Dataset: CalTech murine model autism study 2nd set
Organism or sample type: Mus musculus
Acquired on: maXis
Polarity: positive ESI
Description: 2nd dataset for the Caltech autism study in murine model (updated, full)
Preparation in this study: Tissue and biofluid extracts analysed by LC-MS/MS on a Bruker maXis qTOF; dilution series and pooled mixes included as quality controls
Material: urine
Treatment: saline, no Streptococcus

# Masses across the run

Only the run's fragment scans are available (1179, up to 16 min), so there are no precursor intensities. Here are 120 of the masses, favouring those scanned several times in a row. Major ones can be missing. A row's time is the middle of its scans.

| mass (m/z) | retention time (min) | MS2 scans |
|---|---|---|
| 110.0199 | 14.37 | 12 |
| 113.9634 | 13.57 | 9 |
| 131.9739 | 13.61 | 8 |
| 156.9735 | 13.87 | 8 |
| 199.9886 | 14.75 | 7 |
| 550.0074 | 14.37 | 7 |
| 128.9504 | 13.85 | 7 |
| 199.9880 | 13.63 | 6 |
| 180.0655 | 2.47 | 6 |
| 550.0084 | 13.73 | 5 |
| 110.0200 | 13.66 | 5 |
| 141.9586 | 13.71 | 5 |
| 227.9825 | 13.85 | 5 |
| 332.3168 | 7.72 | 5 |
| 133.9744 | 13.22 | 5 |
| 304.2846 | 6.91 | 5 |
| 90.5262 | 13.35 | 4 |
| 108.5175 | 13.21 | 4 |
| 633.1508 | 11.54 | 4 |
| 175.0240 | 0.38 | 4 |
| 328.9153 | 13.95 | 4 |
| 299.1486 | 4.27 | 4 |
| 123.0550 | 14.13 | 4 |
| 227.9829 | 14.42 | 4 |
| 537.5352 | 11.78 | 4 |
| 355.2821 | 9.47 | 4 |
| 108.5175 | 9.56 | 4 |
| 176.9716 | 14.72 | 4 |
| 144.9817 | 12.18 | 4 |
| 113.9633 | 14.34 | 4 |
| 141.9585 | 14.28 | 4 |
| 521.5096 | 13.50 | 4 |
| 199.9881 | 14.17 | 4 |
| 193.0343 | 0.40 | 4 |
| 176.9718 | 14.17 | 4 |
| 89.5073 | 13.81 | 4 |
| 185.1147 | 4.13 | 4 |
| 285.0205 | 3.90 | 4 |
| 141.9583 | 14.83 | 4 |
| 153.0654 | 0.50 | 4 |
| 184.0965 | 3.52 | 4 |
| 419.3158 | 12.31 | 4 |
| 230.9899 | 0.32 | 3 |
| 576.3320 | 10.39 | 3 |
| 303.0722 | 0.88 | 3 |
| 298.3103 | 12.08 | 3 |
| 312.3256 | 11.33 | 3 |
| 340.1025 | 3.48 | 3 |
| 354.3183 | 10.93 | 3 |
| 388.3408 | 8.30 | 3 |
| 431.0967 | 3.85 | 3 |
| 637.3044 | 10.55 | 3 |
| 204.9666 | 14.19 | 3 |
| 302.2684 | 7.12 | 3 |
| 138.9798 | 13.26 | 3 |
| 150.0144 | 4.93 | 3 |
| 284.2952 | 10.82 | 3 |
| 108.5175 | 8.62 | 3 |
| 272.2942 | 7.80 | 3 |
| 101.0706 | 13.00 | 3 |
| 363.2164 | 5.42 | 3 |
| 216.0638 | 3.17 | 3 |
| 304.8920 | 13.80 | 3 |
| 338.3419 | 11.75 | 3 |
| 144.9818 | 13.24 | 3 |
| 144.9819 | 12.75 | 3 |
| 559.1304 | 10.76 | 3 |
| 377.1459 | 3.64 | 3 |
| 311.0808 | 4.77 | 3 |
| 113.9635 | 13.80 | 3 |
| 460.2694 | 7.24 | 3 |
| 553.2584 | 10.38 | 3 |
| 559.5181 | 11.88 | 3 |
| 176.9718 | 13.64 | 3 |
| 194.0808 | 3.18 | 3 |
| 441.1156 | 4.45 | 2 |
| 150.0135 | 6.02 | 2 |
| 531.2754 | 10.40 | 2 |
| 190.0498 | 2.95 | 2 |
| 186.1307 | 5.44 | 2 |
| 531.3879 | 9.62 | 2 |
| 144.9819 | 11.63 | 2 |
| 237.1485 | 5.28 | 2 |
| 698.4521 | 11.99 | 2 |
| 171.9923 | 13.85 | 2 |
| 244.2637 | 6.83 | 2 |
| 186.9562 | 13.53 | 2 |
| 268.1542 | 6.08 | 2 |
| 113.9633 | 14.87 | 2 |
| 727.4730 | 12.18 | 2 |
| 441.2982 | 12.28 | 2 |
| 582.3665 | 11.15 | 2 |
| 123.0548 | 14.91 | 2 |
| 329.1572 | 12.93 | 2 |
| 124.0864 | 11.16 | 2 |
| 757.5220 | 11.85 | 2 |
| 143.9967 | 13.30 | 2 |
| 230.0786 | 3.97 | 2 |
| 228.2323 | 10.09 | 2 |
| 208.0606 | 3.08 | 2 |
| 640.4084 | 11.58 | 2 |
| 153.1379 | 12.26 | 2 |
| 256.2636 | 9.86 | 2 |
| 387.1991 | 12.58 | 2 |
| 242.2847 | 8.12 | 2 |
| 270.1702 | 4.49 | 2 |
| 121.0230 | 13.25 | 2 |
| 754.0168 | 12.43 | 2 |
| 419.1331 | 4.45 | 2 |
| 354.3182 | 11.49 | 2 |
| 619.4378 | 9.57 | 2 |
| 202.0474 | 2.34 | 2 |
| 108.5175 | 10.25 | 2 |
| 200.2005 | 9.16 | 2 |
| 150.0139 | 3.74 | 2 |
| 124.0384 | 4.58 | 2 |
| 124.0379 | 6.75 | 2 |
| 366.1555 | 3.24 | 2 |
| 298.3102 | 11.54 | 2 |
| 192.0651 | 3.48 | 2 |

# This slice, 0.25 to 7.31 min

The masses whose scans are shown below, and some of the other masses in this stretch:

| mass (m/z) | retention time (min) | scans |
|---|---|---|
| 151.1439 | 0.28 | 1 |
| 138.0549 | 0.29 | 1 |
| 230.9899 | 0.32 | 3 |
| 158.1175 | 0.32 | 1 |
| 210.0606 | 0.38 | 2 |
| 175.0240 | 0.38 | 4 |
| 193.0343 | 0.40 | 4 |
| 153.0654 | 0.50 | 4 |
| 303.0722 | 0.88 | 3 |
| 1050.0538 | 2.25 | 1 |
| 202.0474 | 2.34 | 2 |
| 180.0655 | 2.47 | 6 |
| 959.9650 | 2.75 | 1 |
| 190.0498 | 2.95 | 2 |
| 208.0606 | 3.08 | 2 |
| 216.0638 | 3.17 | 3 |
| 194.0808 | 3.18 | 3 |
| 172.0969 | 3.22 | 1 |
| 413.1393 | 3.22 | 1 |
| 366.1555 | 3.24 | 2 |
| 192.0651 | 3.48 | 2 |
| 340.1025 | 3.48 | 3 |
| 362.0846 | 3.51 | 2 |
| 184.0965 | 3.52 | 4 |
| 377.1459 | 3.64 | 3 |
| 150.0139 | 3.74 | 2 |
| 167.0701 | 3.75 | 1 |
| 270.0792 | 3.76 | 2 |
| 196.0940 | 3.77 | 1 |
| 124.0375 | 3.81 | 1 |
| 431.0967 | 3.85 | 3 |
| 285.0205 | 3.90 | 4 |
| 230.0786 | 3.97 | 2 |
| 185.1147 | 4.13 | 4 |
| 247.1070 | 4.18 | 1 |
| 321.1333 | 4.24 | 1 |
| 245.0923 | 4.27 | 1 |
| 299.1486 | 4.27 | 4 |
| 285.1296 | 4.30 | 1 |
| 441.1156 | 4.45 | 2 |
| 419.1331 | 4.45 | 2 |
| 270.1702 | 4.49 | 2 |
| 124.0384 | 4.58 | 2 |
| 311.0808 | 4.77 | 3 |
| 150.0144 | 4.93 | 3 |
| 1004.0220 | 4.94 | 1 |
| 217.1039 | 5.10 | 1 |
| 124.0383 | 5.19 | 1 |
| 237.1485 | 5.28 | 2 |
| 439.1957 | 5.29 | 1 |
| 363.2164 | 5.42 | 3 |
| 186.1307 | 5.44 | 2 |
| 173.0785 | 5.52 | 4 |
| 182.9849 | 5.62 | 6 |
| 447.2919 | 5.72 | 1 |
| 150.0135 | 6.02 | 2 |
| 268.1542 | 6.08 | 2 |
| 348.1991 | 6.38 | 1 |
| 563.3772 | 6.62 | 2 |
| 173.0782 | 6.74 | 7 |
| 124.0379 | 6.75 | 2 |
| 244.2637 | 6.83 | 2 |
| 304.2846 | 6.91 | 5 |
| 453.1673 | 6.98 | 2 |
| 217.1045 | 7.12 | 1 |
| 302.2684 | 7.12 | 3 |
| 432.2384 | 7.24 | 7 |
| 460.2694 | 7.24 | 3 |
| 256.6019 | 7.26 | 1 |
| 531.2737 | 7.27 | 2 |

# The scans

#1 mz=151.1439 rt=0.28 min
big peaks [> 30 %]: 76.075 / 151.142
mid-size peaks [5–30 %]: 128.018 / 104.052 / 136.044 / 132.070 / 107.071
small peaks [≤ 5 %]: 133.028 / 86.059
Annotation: The ion at 76.075 would be the monomer if this is a proton-bound dimer. No confident formula. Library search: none.

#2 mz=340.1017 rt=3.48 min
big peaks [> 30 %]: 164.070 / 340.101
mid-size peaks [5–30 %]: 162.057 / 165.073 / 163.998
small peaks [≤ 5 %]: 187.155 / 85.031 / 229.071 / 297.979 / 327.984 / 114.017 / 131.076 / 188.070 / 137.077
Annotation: Ion C15H18NO8+, likely [M+H]+ of C15H17NO8; structure open. A better scan would help confirm this. Estimated probability 0.78.
Annotated peaks:
- 164.070 C9H10NO2+
- 188.070 C11H10NO2+
- 229.071 C10H13O6+
- 340.101 C15H18NO8+ precursor

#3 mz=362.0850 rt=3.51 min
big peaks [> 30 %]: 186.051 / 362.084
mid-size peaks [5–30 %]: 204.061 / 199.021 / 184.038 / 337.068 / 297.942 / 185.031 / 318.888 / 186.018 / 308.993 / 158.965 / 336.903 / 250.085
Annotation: Comes out with scan 2, and together they fit one molecule, C15H17NO8, as [M+H]+ there and [M+Na]+ here. That would make the ion C15H17NNaO8+.
Annotated peaks:
- 184.038 C9H7NNaO2+
- 185.031 C4H9O8+
- 199.021 C6H8NaO6+
- 250.085 C14H13NNaO2+
- 362.084 C15H17NNaO8+ precursor

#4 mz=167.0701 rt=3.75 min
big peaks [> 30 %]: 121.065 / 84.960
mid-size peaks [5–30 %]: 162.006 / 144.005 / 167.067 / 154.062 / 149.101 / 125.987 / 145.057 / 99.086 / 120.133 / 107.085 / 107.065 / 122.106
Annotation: Ion C9H11O3+, likely [M+H]+ of C9H10O3; structure open.

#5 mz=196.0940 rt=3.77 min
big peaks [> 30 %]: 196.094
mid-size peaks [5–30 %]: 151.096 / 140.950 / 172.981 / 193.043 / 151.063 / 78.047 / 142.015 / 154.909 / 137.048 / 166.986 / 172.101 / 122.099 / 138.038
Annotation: Composition C8H15NNaO3+; not identified further. Another ion of the same compound would help confirm this.

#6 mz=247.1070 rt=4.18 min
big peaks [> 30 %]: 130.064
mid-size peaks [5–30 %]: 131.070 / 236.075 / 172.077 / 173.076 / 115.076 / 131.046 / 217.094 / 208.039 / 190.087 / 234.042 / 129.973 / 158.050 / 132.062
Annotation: Tentative composition C13H15N2O3+. Estimated probability 0.61.
Annotated peaks:
- 115.076 C6H11O2+
- 130.064 C9H8N+
- 131.046 C4H7N2O3+
- 172.077 C11H10NO+ loss of C2H5NO2
- 190.087 C11H12NO2+ loss of C2H3NO
Ranked candidates for C13H14N2O3 [M+H]+:
- Indole-3-acetyl-L-alanine, CC(NC(=O)Cc1c[nH]c2ccccc12)C(=O)O, p=0.41
- none of these, p=0.59

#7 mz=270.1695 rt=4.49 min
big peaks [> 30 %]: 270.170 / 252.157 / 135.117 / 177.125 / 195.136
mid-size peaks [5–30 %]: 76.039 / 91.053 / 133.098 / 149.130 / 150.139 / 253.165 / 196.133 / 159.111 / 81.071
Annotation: Tentative composition C14H24NO4+.

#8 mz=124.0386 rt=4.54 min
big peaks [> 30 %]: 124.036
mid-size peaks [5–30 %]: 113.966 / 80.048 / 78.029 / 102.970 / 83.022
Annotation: Tentative composition C6H6NO2+.

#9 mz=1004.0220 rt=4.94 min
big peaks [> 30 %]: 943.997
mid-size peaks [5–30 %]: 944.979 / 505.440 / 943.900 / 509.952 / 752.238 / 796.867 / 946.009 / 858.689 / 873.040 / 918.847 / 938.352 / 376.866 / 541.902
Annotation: Mass differences fit C2H4O2 to 943.997. No confident formula. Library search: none.

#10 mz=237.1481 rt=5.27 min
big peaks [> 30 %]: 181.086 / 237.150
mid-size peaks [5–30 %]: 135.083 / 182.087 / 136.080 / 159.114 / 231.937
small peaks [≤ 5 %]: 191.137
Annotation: Tentative composition C14H21O3+. A better scan would help confirm this. Estimated probability 0.79.
Annotated peaks:
- 181.086 C10H13O3+ loss of C4H8
- 237.150 C14H21O3+ precursor

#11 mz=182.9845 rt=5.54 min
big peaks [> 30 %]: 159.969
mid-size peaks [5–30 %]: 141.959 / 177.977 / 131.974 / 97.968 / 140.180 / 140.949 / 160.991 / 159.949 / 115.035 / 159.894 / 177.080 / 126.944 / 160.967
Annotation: Likely inorganic or metal-containing ion. Estimated probability 0.80.

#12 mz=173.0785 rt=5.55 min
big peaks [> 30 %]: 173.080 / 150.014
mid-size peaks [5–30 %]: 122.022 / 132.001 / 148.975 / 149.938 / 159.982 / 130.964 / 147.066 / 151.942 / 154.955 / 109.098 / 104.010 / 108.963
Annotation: Tentative composition C6H14NaO4+. The call may need more than this one scan. Some main peaks are unassigned, so the spectrum may be mixed.

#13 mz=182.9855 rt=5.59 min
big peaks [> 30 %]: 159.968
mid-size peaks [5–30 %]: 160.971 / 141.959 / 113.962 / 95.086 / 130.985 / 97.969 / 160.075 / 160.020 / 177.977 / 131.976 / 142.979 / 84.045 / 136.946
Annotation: Likely inorganic or metal-containing ion. Estimated probability 0.80.

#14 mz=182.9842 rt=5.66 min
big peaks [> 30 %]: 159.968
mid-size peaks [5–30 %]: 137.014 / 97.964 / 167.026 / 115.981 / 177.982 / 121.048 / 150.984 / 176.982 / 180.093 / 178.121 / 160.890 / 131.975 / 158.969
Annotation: Likely inorganic or metal-containing ion. A better scan would help confirm this. Estimated probability 0.73.

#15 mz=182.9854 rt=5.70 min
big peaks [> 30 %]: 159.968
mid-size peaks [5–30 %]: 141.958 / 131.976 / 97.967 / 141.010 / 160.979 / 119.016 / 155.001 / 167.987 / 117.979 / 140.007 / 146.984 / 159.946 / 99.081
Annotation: Likely inorganic or metal-containing ion. A better scan would help confirm this. Estimated probability 0.78.

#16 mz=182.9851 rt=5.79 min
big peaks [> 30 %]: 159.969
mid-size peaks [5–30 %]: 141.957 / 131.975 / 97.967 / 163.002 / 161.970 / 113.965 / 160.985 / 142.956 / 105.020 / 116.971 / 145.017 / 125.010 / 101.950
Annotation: Likely inorganic or metal-containing ion. Estimated probability 0.80.

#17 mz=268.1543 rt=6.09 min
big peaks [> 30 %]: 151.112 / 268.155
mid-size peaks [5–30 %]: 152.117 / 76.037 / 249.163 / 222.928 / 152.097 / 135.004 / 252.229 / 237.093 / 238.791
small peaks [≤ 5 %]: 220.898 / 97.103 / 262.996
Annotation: Tentative composition C14H22NO4+. Estimated probability 0.60.
Annotated peaks:
- 97.103 C7H13+
- 151.112 C10H15O+
- 268.155 C14H22NO4+ precursor

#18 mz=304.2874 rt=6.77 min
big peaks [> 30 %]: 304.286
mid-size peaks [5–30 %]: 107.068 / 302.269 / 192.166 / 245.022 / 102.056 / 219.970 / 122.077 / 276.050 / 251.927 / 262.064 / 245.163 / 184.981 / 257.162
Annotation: Tentative composition C17H38NO3+. A better scan would help confirm this.

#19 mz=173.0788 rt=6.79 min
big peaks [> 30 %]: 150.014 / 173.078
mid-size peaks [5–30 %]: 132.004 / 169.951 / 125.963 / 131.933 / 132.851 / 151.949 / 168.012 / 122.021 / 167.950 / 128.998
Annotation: Tentative composition C6H14NaO4+. The call may need more than this one scan. Some main peaks are unassigned, so the spectrum may be mixed.

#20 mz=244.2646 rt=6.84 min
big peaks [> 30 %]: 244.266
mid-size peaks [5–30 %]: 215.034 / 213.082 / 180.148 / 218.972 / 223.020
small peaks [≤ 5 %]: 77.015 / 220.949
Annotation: Tentative composition C15H34NO+. A better scan would help confirm this.

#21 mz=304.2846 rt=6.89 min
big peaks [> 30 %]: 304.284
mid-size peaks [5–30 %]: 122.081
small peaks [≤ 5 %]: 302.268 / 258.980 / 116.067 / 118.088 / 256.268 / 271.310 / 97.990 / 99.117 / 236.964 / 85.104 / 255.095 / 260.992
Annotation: Tentative composition C17H38NO3+. Estimated probability 0.82.
Annotated peaks:
- 99.117 C7H15+
- 118.088 C5H12NO2+
- 122.081 C4H12NO3+
- 304.284 C17H38NO3+ precursor

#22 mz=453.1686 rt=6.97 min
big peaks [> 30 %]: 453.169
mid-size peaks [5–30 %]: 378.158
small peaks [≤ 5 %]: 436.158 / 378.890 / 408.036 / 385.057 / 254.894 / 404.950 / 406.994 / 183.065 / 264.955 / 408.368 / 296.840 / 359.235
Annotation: Tentative composition C24H30KO6+. Another ion of the same compound would help confirm this.

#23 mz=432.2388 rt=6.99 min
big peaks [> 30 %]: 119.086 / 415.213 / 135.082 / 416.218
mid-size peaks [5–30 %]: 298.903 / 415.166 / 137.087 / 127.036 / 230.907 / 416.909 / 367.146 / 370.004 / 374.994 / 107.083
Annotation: Tentative composition C24H34NO6+. Estimated probability 0.83.
Annotated peaks:
- 119.086 C9H11+
- 135.082 C9H11O+
- 415.213 C24H31O6+ loss of NH3

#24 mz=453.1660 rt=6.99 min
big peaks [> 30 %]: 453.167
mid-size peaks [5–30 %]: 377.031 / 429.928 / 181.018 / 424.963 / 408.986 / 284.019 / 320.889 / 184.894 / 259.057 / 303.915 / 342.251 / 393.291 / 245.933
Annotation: Tentative composition C24H30KO6+. Another ion of the same compound would help confirm this.

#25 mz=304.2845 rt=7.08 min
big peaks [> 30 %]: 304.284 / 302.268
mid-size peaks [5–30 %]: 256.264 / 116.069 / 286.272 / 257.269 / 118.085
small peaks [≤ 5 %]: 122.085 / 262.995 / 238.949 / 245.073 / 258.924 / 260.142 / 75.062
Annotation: Tentative composition C17H38NO3+. A better scan would help confirm this.

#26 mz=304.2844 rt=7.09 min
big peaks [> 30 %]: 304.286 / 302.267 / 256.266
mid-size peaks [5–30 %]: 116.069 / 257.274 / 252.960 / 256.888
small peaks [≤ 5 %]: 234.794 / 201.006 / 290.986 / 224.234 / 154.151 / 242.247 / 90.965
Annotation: Ion C17H38NO3+, likely [M+H]+ of C17H37NO3; structure open.

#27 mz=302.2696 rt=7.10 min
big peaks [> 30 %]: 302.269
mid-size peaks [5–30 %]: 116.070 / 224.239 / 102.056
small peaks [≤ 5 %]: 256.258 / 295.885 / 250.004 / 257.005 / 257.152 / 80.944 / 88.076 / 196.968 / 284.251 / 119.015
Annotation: Ion C17H36NO3+, likely [M+H]+ of C17H35NO3; structure open.

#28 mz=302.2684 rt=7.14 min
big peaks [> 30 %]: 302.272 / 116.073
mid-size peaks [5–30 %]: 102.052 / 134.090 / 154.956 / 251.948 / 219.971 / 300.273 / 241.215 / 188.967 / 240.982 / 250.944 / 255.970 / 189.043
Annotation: Composition C17H36NO3+; not identified further. A better scan would help confirm this.

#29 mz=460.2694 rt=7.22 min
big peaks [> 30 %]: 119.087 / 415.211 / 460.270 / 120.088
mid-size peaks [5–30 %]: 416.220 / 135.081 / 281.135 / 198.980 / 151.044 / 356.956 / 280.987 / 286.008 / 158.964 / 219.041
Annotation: Mass differences fit C2H7N to 415.211. No confident formula. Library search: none.

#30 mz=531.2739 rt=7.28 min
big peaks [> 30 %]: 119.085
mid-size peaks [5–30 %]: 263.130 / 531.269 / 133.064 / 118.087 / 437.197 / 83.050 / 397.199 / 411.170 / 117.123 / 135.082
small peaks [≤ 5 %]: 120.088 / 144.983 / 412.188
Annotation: No confident formula. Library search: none.

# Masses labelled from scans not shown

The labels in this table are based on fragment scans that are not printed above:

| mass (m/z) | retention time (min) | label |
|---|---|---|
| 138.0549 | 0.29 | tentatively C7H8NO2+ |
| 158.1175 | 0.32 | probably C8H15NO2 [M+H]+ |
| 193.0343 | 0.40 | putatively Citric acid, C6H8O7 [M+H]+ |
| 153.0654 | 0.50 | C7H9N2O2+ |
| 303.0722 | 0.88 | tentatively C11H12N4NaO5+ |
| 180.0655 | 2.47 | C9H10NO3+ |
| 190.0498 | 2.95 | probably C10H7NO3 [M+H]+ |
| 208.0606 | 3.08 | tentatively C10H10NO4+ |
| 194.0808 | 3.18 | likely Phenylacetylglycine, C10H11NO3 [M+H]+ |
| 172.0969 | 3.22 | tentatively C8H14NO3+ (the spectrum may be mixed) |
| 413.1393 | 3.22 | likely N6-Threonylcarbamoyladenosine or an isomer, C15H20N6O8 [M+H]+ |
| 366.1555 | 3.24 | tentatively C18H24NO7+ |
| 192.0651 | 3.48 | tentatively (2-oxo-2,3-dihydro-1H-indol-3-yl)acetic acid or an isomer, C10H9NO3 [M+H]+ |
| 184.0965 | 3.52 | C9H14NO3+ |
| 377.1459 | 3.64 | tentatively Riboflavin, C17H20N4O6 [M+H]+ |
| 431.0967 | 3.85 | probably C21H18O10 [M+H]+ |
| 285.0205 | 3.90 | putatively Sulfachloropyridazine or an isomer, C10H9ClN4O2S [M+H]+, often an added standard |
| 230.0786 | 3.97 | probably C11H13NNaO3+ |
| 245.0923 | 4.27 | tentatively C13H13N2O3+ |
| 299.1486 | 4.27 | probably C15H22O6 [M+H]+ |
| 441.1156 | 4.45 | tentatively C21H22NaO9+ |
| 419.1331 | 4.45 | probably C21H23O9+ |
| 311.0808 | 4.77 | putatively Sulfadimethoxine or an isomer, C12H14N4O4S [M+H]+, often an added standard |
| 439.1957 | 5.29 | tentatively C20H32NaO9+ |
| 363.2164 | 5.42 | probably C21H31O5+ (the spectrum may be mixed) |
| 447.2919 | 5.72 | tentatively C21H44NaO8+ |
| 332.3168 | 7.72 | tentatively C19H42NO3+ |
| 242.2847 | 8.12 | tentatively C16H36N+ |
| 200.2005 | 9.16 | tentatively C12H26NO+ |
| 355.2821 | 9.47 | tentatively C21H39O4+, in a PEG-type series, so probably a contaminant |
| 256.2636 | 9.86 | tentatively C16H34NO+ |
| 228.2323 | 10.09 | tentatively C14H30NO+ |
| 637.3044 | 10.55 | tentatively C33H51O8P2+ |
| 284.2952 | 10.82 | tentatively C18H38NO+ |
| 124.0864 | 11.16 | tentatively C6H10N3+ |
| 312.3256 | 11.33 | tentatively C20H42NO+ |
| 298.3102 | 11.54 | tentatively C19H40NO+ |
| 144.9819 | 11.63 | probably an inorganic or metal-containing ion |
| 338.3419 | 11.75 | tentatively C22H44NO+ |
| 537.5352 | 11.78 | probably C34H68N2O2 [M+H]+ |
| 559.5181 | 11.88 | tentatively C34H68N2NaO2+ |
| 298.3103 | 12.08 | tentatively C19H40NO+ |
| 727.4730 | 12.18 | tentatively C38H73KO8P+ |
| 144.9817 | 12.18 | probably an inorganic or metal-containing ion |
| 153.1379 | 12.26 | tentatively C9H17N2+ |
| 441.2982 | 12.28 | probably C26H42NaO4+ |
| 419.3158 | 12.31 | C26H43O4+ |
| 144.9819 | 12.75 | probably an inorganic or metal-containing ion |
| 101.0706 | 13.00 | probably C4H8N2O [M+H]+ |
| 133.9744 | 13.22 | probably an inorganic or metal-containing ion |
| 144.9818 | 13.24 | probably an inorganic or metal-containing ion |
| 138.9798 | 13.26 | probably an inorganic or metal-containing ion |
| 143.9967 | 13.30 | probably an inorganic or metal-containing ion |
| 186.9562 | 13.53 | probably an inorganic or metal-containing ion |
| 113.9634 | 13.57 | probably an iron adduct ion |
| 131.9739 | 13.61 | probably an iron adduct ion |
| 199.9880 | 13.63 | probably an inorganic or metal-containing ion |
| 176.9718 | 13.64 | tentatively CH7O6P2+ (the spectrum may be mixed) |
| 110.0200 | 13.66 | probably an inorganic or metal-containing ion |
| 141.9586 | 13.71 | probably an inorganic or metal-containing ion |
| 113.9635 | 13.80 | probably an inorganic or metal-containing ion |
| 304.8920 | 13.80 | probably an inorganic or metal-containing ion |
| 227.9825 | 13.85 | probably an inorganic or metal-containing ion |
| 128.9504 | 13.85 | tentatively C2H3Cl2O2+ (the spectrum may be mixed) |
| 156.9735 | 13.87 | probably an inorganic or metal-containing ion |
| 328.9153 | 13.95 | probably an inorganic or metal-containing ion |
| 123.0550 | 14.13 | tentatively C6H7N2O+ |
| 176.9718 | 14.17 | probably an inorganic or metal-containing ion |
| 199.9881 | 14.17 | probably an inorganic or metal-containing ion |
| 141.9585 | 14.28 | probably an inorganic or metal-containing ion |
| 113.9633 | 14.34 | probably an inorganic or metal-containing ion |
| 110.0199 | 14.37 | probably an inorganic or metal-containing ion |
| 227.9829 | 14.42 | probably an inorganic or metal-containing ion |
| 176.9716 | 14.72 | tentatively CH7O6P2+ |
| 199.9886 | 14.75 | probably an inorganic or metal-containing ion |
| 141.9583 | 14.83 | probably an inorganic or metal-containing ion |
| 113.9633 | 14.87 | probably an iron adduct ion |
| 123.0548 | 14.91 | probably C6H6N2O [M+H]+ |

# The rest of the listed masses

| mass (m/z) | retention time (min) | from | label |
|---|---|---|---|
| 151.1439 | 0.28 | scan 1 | not assigned |
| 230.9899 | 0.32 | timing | probably [M+K]+ of the molecule that gives 193.0343 (putatively Citric acid) |
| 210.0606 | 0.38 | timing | probably [M+NH4]+ of the molecule that gives 193.0343 (putatively Citric acid) |
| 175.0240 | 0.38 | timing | probably [M+H-H2O]+ of the molecule that gives 193.0343 (putatively Citric acid) |
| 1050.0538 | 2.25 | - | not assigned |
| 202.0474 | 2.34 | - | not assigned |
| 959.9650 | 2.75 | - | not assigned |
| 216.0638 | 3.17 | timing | probably [M+Na]+ of the molecule that gives 194.0808 (likely Phenylacetylglycine) |
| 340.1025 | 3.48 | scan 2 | probably C15H17NO8 [M+H]+ |
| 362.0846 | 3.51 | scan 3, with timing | probably [M+Na]+ of the molecule that gives 340.1025 (C15H17NO8) |
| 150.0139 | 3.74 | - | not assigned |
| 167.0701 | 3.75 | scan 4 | probably C9H10O3 [M+H]+ |
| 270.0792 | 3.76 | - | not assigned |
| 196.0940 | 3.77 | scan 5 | probably C8H15NNaO3+ |
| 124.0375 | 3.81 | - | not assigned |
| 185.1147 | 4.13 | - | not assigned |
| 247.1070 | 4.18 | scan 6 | tentatively C13H15N2O3+ |
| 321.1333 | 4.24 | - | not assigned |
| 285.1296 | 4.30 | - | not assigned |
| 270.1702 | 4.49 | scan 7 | tentatively C14H24NO4+ |
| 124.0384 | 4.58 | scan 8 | tentatively C6H6NO2+ |
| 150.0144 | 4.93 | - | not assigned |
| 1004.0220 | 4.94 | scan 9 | not assigned |
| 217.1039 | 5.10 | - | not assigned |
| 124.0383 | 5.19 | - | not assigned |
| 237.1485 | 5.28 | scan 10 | tentatively C14H21O3+ |
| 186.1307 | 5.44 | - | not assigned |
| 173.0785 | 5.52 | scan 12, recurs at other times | tentatively C6H14NaO4+ (the spectrum may be mixed) (perhaps background, or a peak's tail) |
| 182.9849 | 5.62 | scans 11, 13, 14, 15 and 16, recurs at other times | probably an inorganic or metal-containing ion (perhaps background, or a peak's tail) |
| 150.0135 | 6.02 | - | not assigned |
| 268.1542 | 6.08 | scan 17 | tentatively C14H22NO4+ |
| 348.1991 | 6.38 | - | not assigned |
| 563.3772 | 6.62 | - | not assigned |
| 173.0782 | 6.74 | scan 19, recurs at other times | tentatively C6H14NaO4+ (the spectrum may be mixed) (perhaps background, or a peak's tail) |
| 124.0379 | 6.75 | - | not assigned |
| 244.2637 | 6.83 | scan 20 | tentatively C15H34NO+ |
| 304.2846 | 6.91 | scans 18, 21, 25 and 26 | probably C17H37NO3 [M+H]+ |
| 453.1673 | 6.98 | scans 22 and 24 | tentatively C24H30KO6+ |
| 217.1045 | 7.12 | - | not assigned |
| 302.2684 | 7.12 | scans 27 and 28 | probably C17H35NO3 [M+H]+ |
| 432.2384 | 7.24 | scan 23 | tentatively C24H34NO6+ |
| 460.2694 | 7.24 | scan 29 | not assigned |
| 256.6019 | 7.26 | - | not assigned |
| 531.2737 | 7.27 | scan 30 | not assigned |
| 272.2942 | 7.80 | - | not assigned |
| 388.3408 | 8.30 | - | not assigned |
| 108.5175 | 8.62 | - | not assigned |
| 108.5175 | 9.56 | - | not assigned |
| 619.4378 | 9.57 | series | probably a PEG-type polymer or detergent, in a series 44.026 Da apart in neutral mass |
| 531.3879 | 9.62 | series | probably a PEG-type polymer or detergent, in a series 44.026 Da apart in neutral mass |
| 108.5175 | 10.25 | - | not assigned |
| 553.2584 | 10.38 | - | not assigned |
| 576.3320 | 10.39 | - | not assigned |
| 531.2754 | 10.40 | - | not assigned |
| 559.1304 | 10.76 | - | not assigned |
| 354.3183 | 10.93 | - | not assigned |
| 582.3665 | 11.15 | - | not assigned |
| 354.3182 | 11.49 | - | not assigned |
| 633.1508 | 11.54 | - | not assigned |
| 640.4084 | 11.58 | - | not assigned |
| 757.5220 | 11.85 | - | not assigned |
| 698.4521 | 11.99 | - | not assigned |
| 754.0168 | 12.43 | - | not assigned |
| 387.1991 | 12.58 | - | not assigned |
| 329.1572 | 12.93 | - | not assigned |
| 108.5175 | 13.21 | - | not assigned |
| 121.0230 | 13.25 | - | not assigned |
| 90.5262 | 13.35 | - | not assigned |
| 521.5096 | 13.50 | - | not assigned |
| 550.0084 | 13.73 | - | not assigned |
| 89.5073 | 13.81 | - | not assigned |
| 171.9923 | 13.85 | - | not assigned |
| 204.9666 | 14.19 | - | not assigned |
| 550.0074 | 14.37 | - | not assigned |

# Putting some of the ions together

- At 0.40 min, 4 masses probably come from one molecule, putatively Citric acid (C6H8O7): 193.0343 [M+H]+, 210.0606 [M+NH4]+, 230.9899 [M+K]+ and 175.0240 [M+H-H2O]+.
- At 3.18 min, 2 masses probably come from one molecule, likely Phenylacetylglycine (C10H11NO3): 194.0808 [M+H]+ and 216.0638 [M+Na]+.
- At 3.48 min, 2 masses probably come from one molecule, C15H17NO8: 340.1025 [M+H]+ and 362.0846 [M+Na]+.